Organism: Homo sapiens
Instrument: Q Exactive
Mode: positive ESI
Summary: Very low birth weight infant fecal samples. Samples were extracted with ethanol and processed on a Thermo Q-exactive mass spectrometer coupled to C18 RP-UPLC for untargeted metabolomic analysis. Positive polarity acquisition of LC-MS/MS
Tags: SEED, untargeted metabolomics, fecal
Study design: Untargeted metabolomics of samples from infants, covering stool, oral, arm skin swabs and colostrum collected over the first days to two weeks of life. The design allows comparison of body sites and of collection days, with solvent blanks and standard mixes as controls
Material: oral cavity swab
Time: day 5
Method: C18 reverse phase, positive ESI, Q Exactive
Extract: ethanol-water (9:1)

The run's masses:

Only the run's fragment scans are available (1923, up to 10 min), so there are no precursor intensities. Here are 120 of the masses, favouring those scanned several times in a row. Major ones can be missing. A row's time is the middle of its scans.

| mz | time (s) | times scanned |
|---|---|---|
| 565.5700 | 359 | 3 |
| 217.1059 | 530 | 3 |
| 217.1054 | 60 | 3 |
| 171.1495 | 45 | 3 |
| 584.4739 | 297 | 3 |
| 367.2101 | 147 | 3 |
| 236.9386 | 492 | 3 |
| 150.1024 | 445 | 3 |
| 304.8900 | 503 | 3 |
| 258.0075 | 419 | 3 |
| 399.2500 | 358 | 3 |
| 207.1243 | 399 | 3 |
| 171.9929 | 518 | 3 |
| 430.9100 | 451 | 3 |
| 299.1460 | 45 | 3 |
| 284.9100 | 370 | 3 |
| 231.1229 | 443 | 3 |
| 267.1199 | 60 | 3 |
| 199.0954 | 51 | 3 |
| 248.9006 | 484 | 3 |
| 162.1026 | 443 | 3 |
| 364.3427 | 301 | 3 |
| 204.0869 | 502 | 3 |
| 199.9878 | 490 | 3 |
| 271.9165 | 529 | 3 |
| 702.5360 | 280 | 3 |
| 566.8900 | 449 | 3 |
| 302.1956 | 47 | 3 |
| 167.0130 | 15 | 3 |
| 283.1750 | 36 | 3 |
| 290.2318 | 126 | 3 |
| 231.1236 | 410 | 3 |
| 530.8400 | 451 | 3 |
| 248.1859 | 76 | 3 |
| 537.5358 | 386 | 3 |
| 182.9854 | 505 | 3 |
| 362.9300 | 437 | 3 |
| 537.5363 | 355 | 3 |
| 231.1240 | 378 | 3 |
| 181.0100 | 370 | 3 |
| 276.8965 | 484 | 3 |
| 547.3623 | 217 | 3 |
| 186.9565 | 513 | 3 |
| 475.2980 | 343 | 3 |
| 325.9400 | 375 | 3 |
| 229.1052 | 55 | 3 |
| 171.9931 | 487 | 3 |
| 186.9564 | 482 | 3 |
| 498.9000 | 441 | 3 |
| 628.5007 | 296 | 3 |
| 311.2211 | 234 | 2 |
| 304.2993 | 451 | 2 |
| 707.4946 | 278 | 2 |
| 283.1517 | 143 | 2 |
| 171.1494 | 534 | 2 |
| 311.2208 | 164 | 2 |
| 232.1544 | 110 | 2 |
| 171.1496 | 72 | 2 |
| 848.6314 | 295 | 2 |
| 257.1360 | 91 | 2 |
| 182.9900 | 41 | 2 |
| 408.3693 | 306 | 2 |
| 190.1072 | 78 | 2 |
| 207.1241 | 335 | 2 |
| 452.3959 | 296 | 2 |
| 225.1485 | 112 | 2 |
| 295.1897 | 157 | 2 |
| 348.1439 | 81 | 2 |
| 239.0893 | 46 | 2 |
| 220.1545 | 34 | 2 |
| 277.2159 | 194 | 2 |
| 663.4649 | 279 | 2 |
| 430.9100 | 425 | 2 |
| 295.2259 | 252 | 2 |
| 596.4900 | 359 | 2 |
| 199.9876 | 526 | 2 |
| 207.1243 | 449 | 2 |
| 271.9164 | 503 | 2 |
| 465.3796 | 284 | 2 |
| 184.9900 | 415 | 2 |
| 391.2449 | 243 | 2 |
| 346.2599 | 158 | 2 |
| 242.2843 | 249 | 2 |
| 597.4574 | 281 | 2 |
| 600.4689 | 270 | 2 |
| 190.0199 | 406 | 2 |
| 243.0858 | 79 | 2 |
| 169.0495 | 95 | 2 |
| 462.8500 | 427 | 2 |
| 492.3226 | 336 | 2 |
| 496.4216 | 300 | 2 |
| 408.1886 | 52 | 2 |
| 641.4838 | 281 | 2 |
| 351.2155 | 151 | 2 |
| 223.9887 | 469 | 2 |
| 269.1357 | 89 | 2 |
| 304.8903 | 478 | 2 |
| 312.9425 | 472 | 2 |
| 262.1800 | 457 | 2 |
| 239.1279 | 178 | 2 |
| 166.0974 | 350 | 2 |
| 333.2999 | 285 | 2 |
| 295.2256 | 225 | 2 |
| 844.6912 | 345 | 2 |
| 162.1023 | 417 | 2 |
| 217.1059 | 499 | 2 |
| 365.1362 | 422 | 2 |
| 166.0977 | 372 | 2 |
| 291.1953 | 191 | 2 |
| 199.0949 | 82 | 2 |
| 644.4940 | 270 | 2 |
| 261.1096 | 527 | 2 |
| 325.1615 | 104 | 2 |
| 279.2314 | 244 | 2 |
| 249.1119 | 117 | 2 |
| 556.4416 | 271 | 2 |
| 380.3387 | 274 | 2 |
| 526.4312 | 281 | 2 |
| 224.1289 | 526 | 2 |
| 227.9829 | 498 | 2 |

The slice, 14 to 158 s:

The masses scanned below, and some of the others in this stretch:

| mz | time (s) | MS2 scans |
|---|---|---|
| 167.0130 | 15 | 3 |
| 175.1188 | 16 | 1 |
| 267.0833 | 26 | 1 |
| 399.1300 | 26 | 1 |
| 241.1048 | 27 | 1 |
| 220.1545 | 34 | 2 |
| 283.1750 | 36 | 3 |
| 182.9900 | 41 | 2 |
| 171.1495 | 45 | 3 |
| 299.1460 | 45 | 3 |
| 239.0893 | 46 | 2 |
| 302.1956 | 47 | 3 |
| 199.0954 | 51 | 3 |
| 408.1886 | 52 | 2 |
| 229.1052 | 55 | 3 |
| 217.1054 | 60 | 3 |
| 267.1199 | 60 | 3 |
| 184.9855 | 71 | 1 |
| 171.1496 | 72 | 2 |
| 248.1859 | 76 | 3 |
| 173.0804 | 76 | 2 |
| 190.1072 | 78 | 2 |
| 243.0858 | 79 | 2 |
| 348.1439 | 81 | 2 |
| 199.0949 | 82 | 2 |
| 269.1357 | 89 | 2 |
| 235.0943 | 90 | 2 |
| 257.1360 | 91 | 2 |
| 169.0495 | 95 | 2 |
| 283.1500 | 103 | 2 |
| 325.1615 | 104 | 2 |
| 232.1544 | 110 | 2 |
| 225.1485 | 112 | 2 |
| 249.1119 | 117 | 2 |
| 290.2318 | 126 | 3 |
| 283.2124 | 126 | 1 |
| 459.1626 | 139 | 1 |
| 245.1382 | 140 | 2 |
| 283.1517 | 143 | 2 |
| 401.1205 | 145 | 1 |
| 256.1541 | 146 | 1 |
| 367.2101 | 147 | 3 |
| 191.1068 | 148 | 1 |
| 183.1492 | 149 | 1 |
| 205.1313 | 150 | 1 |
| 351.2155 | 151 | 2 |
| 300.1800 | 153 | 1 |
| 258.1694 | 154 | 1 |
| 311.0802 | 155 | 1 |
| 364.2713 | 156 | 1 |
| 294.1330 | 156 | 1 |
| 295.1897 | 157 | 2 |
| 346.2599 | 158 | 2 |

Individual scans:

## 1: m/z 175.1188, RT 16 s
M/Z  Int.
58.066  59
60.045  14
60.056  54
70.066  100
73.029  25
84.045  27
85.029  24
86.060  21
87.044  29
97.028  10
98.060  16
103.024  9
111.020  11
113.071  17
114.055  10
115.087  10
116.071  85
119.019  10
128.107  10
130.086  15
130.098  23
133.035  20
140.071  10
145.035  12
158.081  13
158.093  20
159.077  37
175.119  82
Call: Likely Arginine, NC(N)=NCCCC(N)C(=O)O (C6H14N4O2, [M+H]+).
Chance of each structure for C6H14N4O2 [M+H]+:
- Arginine, NC(N)=NCCCC(N)C(=O)O (0.78)
- not listed (0.22)
Peaks:
- 58.066 = C3H8N+ (loss of C3H7N3O2)
- 60.045 = C2H6NO+ (loss of C4H9N3O)
- 70.066 = C4H8N+ (loss of C2H7N3O2)
- 73.029 = C3H5O2+ (loss of C3H10N4)
- 84.045 = C4H6NO+ (loss of C2H9N3O)
- 85.029 = C4H5O2+ (loss of C2H10N4)
- 86.060 = C4H8NO+ (loss of C2H7N3O)
- 87.044 = C4H7O2+ (loss of C2H8N4)
- 98.060 = C5H8NO+ (loss of CH7N3O)
- 113.071 = C5H9N2O+ (loss of CH6N2O)
- 114.055 = C5H8NO2+ (loss of CH7N3)
- 115.087 = C5H11N2O+ (loss of CH4N2O)
- 116.071 = C5H10NO2+ (*CCCC(N)C(=O)O)
- 130.098 = C5H12N3O+ (loss of CH3NO)
- 158.093 = C6H12N3O2+ (loss of NH3)
- 175.119 = precursor

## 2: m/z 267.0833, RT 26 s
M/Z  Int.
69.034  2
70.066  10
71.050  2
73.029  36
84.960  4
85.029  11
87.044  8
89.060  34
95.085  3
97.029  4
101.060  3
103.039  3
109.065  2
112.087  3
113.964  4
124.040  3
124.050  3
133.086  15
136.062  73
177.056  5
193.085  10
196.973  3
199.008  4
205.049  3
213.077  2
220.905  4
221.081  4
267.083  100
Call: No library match. Formula: undetermined. Fragments with one fitting formula: 89.060 C4H9O2+, 87.044 C4H7O2+, 85.029 C4H5O2+, 73.029 C3H5O2+.

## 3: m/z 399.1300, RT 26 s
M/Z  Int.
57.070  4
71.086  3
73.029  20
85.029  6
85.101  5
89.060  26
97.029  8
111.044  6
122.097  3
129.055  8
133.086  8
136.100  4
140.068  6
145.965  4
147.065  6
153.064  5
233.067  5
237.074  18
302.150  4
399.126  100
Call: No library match. Formula: undetermined. Fragments with one fitting formula: 122.097 C8H12N+, 89.060 C4H9O2+, 85.101 C6H13+, 85.029 C4H5O2+, 73.029 C3H5O2+, 71.086 C5H11+, 57.070 C4H9+.

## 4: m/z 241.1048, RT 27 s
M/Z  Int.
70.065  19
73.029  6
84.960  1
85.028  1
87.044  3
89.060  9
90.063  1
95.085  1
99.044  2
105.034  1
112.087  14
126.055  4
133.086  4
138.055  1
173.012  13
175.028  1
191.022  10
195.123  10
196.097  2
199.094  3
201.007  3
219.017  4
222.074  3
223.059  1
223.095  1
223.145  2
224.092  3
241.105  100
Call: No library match. Formula: undetermined. Mass differences fit C2H2O to 199.094. Fragments with one fitting formula: 95.085 C7H11+, 89.060 C4H9O2+, 87.044 C4H7O2+, 85.028 C4H5O2+, 73.029 C3H5O2+, 70.065 C4H8N+.

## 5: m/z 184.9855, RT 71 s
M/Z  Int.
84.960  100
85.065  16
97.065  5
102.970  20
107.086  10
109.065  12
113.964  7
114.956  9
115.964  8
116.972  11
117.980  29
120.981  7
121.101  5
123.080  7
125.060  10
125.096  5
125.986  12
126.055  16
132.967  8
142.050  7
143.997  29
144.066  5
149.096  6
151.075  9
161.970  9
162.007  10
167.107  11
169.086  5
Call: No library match. Formula: undetermined.

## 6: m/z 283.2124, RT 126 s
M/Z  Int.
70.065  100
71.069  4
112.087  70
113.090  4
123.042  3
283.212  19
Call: Level 4: C14H26N4O2 | [M+H]+.
Peaks:
- 70.065 = C4H8N+
- 112.087 = C5H10N3+ (loss of C9H17NO2)
- 283.212 = precursor

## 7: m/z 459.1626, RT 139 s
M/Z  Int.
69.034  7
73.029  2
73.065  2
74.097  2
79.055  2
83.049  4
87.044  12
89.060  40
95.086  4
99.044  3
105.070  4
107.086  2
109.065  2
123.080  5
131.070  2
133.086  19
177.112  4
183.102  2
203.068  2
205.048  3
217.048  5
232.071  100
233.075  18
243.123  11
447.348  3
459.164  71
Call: Likely formula C22H28O9 ([M+Na]+, ion C22H28NaO9+).
Chance of each structure for C22H28O9 [M+Na]+:
- COc1cc(C(O)C(CO)Oc2c(OC)cc(C=CCO)cc2OC)cc(OC)c1O (0.52)
- not listed (0.48)
Peaks:
- 69.034 = C4H5O+
- 83.049 = C5H7O+
- 87.044 = C4H7O2+
- 89.060 = C4H9O2+
- 123.080 = C8H11O+
- 133.086 = C6H13O3+
- 177.112 = C8H17O4+
- 217.048 = C10H10NaO4+
- 232.071 = C11H13NaO4+•
- 243.123 = C12H19O5+
- 459.164 = precursor

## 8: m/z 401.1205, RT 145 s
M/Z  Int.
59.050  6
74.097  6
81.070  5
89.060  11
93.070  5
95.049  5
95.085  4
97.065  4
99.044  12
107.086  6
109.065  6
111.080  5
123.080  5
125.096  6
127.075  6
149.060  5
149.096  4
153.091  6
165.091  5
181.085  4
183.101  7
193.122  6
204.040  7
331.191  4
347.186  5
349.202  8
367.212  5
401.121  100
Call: Likely formula C19H22O8 ([M+Na]+, ion C19H22NaO8+).
Peaks:
- 59.050 = C3H7O+
- 81.070 = C6H9+
- 89.060 = C4H9O2+
- 93.070 = C7H9+
- 95.049 = C6H7O+
- 95.085 = C7H11+
- 97.065 = C6H9O+
- 99.044 = C5H7O2+
- 107.086 = C8H11+
- 109.065 = C7H9O+
- 111.080 = C7H11O+
- 123.080 = C8H11O+
- 125.096 = C8H13O+
- 127.075 = C7H11O2+
- 149.060 = C9H9O2+
- 149.096 = C10H13O+
- 153.091 = C9H13O2+
- 165.091 = C10H13O2+
- 181.085 = C10H13O3+
- 183.101 = C10H15O3+
- 193.122 = C12H17O2+
- 204.040 = C9H9NaO4+•
- 401.121 = precursor

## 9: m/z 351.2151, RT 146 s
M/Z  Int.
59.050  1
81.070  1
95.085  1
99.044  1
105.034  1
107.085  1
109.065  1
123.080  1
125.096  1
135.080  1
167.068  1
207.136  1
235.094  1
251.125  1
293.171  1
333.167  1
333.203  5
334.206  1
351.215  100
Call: Likely formula C18H32O5 ([M+Na]+, ion C18H32NaO5+).
Peaks:
- 59.050 = C3H7O+
- 81.070 = C6H9+
- 95.085 = C7H11+
- 99.044 = C5H7O2+
- 105.034 = C7H5O+
- 107.085 = C8H11+
- 109.065 = C7H9O+
- 123.080 = C8H11O+
- 125.096 = C8H13O+
- 135.080 = C9H11O+
- 167.068 = C7H12NaO3+ (loss of C11H20O2)
- 207.136 = C11H20NaO2+ (loss of C7H12O3)
- 235.094 = C11H16NaO4+ (loss of C7H16O)
- 251.125 = C12H20NaO4+ (loss of C6H12O)
- 293.171 = C15H26NaO4+ (loss of C3H6O)
- 333.203 = C18H30NaO4+ (loss of H2O)
- 351.215 = precursor

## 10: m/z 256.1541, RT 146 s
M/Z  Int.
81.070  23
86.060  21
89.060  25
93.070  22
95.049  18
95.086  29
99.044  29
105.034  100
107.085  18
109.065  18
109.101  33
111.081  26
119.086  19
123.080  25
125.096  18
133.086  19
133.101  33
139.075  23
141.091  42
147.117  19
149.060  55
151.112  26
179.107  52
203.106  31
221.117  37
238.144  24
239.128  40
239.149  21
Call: Ion formula C13H22NO4+; adduct and structure open.
Peaks:
- 81.070 = C6H9+ (loss of C7H13NO4)
- 89.060 = C4H9O2+ (loss of C9H13NO2)
- 93.070 = C7H9+ (loss of C6H13NO4)
- 95.049 = C6H7O+ (loss of C7H15NO3)
- 95.086 = C7H11+ (loss of C6H11NO4)
- 99.044 = C5H7O2+ (loss of C8H15NO2)
- 105.034 = C7H5O+
- 107.085 = C8H11+ (loss of C5H11NO4)
- 109.065 = C7H9O+ (loss of C6H13NO3)
- 109.101 = C8H13+ (loss of C5H9NO4)
- 111.081 = C7H11O+ (loss of C6H11NO3)
- 119.086 = C9H11+ (loss of C4H11NO4)
- 123.080 = C8H11O+ (loss of C5H11NO3)
- 125.096 = C8H13O+ (loss of C5H9NO3)
- 133.086 = C6H13O3+ (loss of C7H9NO)
- 133.101 = C10H13+ (loss of C3H9NO4)
- 139.075 = C8H11O2+ (loss of C5H11NO2)
- 141.091 = C8H13O2+ (loss of C5H9NO2)
- 147.117 = C11H15+ (loss of C2H7NO4)
- 151.112 = C10H15O+ (loss of C3H7NO3)
- 179.107 = C11H15O2+ (loss of C2H7NO2)
- 203.106 = C13H15O2+ (loss of 2 H2O + NH3)
- 221.117 = C13H17O3+ (loss of H2O + NH3)
- 238.144 = C13H20NO3+ (loss of H2O)
- 239.128 = C13H19O4+ (loss of NH3)

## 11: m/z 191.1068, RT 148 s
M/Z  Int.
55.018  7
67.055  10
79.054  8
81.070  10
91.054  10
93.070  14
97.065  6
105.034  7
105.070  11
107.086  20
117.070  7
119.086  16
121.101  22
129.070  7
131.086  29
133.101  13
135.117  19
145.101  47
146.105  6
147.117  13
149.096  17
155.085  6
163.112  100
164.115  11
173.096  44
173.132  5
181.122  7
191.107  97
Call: Ion formula C12H15O2+; adduct and structure open.
Peaks:
- 55.018 = C3H3O+ (loss of C9H12O)
- 67.055 = C5H7+ (loss of C7H8O2)
- 79.054 = C6H7+ (loss of C6H8O2)
- 81.070 = C6H9+ (loss of C6H6O2)
- 91.054 = C7H7+ (loss of C5H8O2)
- 93.070 = C7H9+ (loss of C5H6O2)
- 97.065 = C6H9O+ (loss of C6H6O)
- 105.034 = C7H5O+ (loss of C5H10O)
- 105.070 = C8H9+ (loss of C4H6O2)
- 107.086 = C8H11+ (loss of C4H4O2)
- 117.070 = C9H9+ (loss of C3H6O2)
- 119.086 = C9H11+ (loss of C3H4O2)
- 121.101 = C9H13+ (loss of C3H2O2)
- 129.070 = C10H9+ (loss of C2H6O2)
- 131.086 = C10H11+ (loss of C2H4O2)
- 133.101 = C10H13+ (loss of C2H2O2)
- 135.117 = C10H15+ (loss of C2O2)
- 145.101 = C11H13+ (loss of CH2O2)
- 147.117 = C11H15+ (loss of CO2)
- 149.096 = C10H13O+ (loss of C2H2O)
- 155.085 = C12H11+ (loss of 2 H2O)
- 163.112 = C11H15O+ (loss of CO)
- 173.096 = C12H13O+ (loss of H2O)
- 191.107 = precursor

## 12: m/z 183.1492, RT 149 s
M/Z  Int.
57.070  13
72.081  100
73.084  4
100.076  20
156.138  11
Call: Ion formula C10H19N2O+; adduct and structure open.
Peaks:
- 57.070 = C4H9+ (loss of C6H10N2O)
- 72.081 = C4H10N+ (loss of C6H9NO)
- 100.076 = C5H10NO+ (loss of C5H9N)
- 156.138 = C9H18NO+ (loss of HCN)

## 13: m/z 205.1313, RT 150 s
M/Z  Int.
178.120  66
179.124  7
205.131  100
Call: Ion formula C10H18N2NaO+; adduct and structure open.
Peaks:
- 178.120 = C9H17NNaO+ (loss of HCN)
- 205.131 = precursor

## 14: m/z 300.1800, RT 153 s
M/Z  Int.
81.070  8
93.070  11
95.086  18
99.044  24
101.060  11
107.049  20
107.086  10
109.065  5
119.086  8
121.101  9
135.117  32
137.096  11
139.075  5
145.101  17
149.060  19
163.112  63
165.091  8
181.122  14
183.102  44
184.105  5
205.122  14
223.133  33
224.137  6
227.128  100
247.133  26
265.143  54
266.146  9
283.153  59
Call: Likely formula C15H22O5 ([M+NH4]+, ion C15H26NO5+).
Chance of each structure for C15H22O5 [M+NH4]+:
- artemisinin, CC1CCC2C(C)C(=O)OC3OC4(C)CCC1C32OO4 (0.08)
- Pleurospiroketal A, C=C1C2CCC(C)(O)C(O)C2OC12OC(C)(C)CC2=O (0.04)
- 4,4-bis(2-oxopropyl)nonane-2,5,8-trione, CC(=O)CCC(=O)C(CC(C)=O)(CC(C)=O)CC(C)=O (0.04)
- C=C1C(=O)OC(CC(C)=O)C1CC(=O)C(C)CCCO (0.03)
- not listed (0.81)
Peaks:
- 81.070 = C6H9+
- 93.070 = C7H9+
- 95.086 = C7H11+
- 99.044 = C5H7O2+
- 101.060 = C5H9O2+ (loss of C10H17NO3)
- 107.049 = C7H7O+ (loss of C8H19NO4)
- 107.086 = C8H11+ (loss of C7H15NO5)
- 109.065 = C7H9O+ (loss of C8H17NO4)
- 119.086 = C9H11+ (loss of C6H15NO5)
- 121.101 = C9H13+ (loss of C6H13NO5)
- 135.117 = C10H15+ (loss of C5H11NO5)
- 137.096 = C9H13O+ (loss of C6H13NO4)
- 139.075 = C8H11O2+ (loss of C7H15NO3)
- 145.101 = C11H13+
- 149.060 = C9H9O2+
- 163.112 = C11H15O+ (loss of C4H11NO4)
- 165.091 = C10H13O2+ (loss of C5H13NO3)
- 181.122 = C11H17O2+ (loss of C4H9NO3)
- 183.102 = C10H15O3+ (loss of C5H11NO2)
- 205.122 = C13H17O2+
- 223.133 = C13H19O3+ (loss of C2H7NO2)
- 227.128 = C12H19O4+ (loss of C3H7NO)
- 247.133 = C15H19O3+ (loss of 2 H2O + NH3)
- 265.143 = C15H21O4+ (loss of H2O + NH3)
- 283.153 = C15H23O5+ (loss of NH3)

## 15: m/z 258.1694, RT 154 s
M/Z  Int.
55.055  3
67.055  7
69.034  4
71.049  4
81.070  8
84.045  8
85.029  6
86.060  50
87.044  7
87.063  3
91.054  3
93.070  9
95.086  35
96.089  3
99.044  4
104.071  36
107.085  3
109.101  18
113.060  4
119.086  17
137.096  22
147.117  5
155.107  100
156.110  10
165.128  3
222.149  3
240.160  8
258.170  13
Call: Likely formula C13H23NO4 ([M+H]+, ion C13H24NO4+).
Peaks:
- 67.055 = C5H7+ (loss of C8H17NO4)
- 81.070 = C6H9+ (loss of C7H15NO4)
- 84.045 = C4H6NO+ (loss of C9H18O3)
- 85.029 = C4H5O2+ (loss of C9H19NO2)
- 86.060 = C4H8NO+ (loss of C9H16O3)
- 87.044 = C4H7O2+ (loss of C9H17NO2)
- 93.070 = C7H9+ (loss of C6H15NO4)
- 95.086 = C7H11+ (loss of C6H13NO4)
- 99.044 = C5H7O2+ (loss of C8H17NO2)
- 104.071 = C4H10NO2+ (loss of C9H14O2)
- 109.101 = C8H13+ (loss of C5H11NO4)
- 113.060 = C6H9O2+ (loss of C7H15NO2)
- 119.086 = C9H11+
- 137.096 = C9H13O+ (loss of C4H11NO3)
- 147.117 = C11H15+
- 155.107 = C9H15O2+ (loss of C4H9NO2)
- 240.160 = C13H22NO3+ (loss of H2O)
- 258.170 = precursor

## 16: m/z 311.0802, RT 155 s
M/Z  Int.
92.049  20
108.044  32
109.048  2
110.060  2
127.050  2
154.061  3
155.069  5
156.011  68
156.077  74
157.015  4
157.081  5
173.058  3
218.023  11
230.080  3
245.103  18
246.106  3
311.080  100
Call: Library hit: Sulfadimethoxine; C12H14N4O4S; [M+H]+; COc1cc(NS(=O)(=O)c2ccc(N)cc2)nc(OC)n1. Ambiguous: Sulfadoxine (COc1ncnc(NS(=O)(=O)c2ccc(N)cc2)c1OC) fits too.
Peaks:
- 92.049 = C6H6N+
- 108.044 = C6H6NO+
- 110.060 = C6H8NO+
- 127.050 = C5H7N2O2+ (loss of C7H8N2O2S)
- 154.061 = C6H8N3O2+ (loss of C6H7NO2S)
- 156.011 = C6H6NO2S+ (loss of C6H9N3O2)
- 156.077 = C6H10N3O2+ (loss of C6H5NO2S)
- 218.023 = C6H8N3O4S+ (loss of C6H7N)
- 245.103 = C12H13N4O2+ (loss of H2O2S)
- 311.080 = precursor

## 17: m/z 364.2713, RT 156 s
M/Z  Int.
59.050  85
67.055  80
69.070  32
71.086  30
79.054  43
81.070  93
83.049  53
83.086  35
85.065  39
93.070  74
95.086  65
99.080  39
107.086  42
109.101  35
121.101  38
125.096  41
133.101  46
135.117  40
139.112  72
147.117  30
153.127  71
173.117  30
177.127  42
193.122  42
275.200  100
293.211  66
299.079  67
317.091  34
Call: Likely formula C18H34O6 ([M+NH4]+, ion C18H38NO6+). Class: Fatty Acyls.
Peaks:
- 59.050 = C3H7O+
- 67.055 = C5H7+
- 69.070 = C5H9+
- 71.086 = C5H11+
- 79.054 = C6H7+
- 81.070 = C6H9+
- 83.049 = C5H7O+
- 83.086 = C6H11+
- 85.065 = C5H9O+
- 93.070 = C7H9+
- 95.086 = C7H11+
- 99.080 = C6H11O+
- 107.086 = C8H11+
- 109.101 = C8H13+
- 121.101 = C9H13+
- 125.096 = C8H13O+
- 133.101 = C10H13+
- 135.117 = C10H15+
- 139.112 = C9H15O+
- 147.117 = C11H15+
- 153.127 = C10H17O+
- 173.117 = C9H17O3+ (loss of C9H21NO3)
- 177.127 = C12H17O+
- 193.122 = C12H17O2+
- 275.200 = C18H27O2+
- 293.211 = C18H29O3+

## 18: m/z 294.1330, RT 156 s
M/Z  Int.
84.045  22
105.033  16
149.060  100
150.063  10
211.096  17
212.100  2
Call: Likely formula C15H19NO5 ([M+H]+, ion C15H20NO5+). Class: Benzene and substituted derivatives.
Peaks:
- 84.045 = C4H6NO+
- 105.033 = C7H5O+ (loss of C8H15NO4)
- 149.060 = C9H9O2+ (loss of C6H11NO3)
- 211.096 = C11H15O4+ (loss of C4H5NO)

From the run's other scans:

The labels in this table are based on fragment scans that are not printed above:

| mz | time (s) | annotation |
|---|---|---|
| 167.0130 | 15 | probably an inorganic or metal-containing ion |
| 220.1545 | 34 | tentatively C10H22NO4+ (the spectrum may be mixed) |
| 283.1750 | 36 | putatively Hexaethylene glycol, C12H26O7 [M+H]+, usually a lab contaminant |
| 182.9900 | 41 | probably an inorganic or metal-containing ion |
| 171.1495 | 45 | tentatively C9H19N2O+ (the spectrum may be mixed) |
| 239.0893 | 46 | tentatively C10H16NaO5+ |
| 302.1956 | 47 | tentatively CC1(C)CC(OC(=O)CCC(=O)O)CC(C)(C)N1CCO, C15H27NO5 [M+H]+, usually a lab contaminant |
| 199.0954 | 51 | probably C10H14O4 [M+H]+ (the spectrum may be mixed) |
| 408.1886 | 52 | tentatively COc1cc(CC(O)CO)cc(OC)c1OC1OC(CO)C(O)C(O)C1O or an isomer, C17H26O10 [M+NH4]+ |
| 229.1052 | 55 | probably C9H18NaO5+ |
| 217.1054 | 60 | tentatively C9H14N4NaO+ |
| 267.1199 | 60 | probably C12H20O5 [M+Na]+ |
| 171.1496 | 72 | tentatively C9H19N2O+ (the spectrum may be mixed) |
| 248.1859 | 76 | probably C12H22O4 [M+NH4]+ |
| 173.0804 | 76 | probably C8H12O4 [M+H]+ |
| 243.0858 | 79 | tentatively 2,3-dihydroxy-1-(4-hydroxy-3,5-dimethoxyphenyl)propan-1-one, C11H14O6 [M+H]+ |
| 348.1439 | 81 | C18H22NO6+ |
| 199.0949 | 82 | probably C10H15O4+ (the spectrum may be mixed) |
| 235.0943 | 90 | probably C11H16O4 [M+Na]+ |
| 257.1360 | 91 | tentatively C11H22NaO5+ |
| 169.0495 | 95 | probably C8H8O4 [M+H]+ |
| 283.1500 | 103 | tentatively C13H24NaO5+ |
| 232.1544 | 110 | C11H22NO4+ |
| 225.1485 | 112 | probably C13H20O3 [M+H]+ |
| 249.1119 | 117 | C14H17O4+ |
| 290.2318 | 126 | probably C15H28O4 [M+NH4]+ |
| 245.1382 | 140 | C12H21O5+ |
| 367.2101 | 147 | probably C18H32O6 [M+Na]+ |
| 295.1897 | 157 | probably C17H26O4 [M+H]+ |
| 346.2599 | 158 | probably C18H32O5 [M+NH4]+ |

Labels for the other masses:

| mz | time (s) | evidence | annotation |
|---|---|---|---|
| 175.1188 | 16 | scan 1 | likely Arginine, C6H14N4O2 [M+H]+ |
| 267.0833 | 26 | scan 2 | unknown |
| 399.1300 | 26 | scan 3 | unknown |
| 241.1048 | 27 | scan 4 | unknown |
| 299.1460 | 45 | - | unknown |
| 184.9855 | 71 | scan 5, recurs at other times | unknown (perhaps background, or a peak's tail) |
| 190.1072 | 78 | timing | probably [M+NH4]+ of the molecule that gives 173.0804 (C8H12O4) |
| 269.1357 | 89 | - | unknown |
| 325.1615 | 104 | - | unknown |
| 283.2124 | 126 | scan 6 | probably C14H26N4O2 [M+H]+ |
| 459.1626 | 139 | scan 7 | probably C22H28O9 [M+Na]+ |
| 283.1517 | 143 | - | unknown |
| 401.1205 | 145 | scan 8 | probably C19H22O8 [M+Na]+ |
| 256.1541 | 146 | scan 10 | C13H22NO4+ |
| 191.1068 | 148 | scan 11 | C12H15O2+ |
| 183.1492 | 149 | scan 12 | C10H19N2O+ |
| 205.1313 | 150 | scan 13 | C10H18N2NaO+ |
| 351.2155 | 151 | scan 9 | probably C18H32O5 [M+Na]+ |
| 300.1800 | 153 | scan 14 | probably C15H22O5 [M+NH4]+ |
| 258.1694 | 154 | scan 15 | probably C13H23NO4 [M+H]+ |
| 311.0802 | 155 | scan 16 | putatively Sulfadimethoxine or an isomer, C12H14N4O4S [M+H]+, often an added standard |
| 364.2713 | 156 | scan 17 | probably C18H34O6 [M+NH4]+ |
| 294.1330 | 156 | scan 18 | probably C15H19NO5 [M+H]+ |

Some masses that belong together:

- At 76 s, 2 masses probably come from one molecule, C8H12O4: 173.0804 [M+H]+ and 190.1072 [M+NH4]+.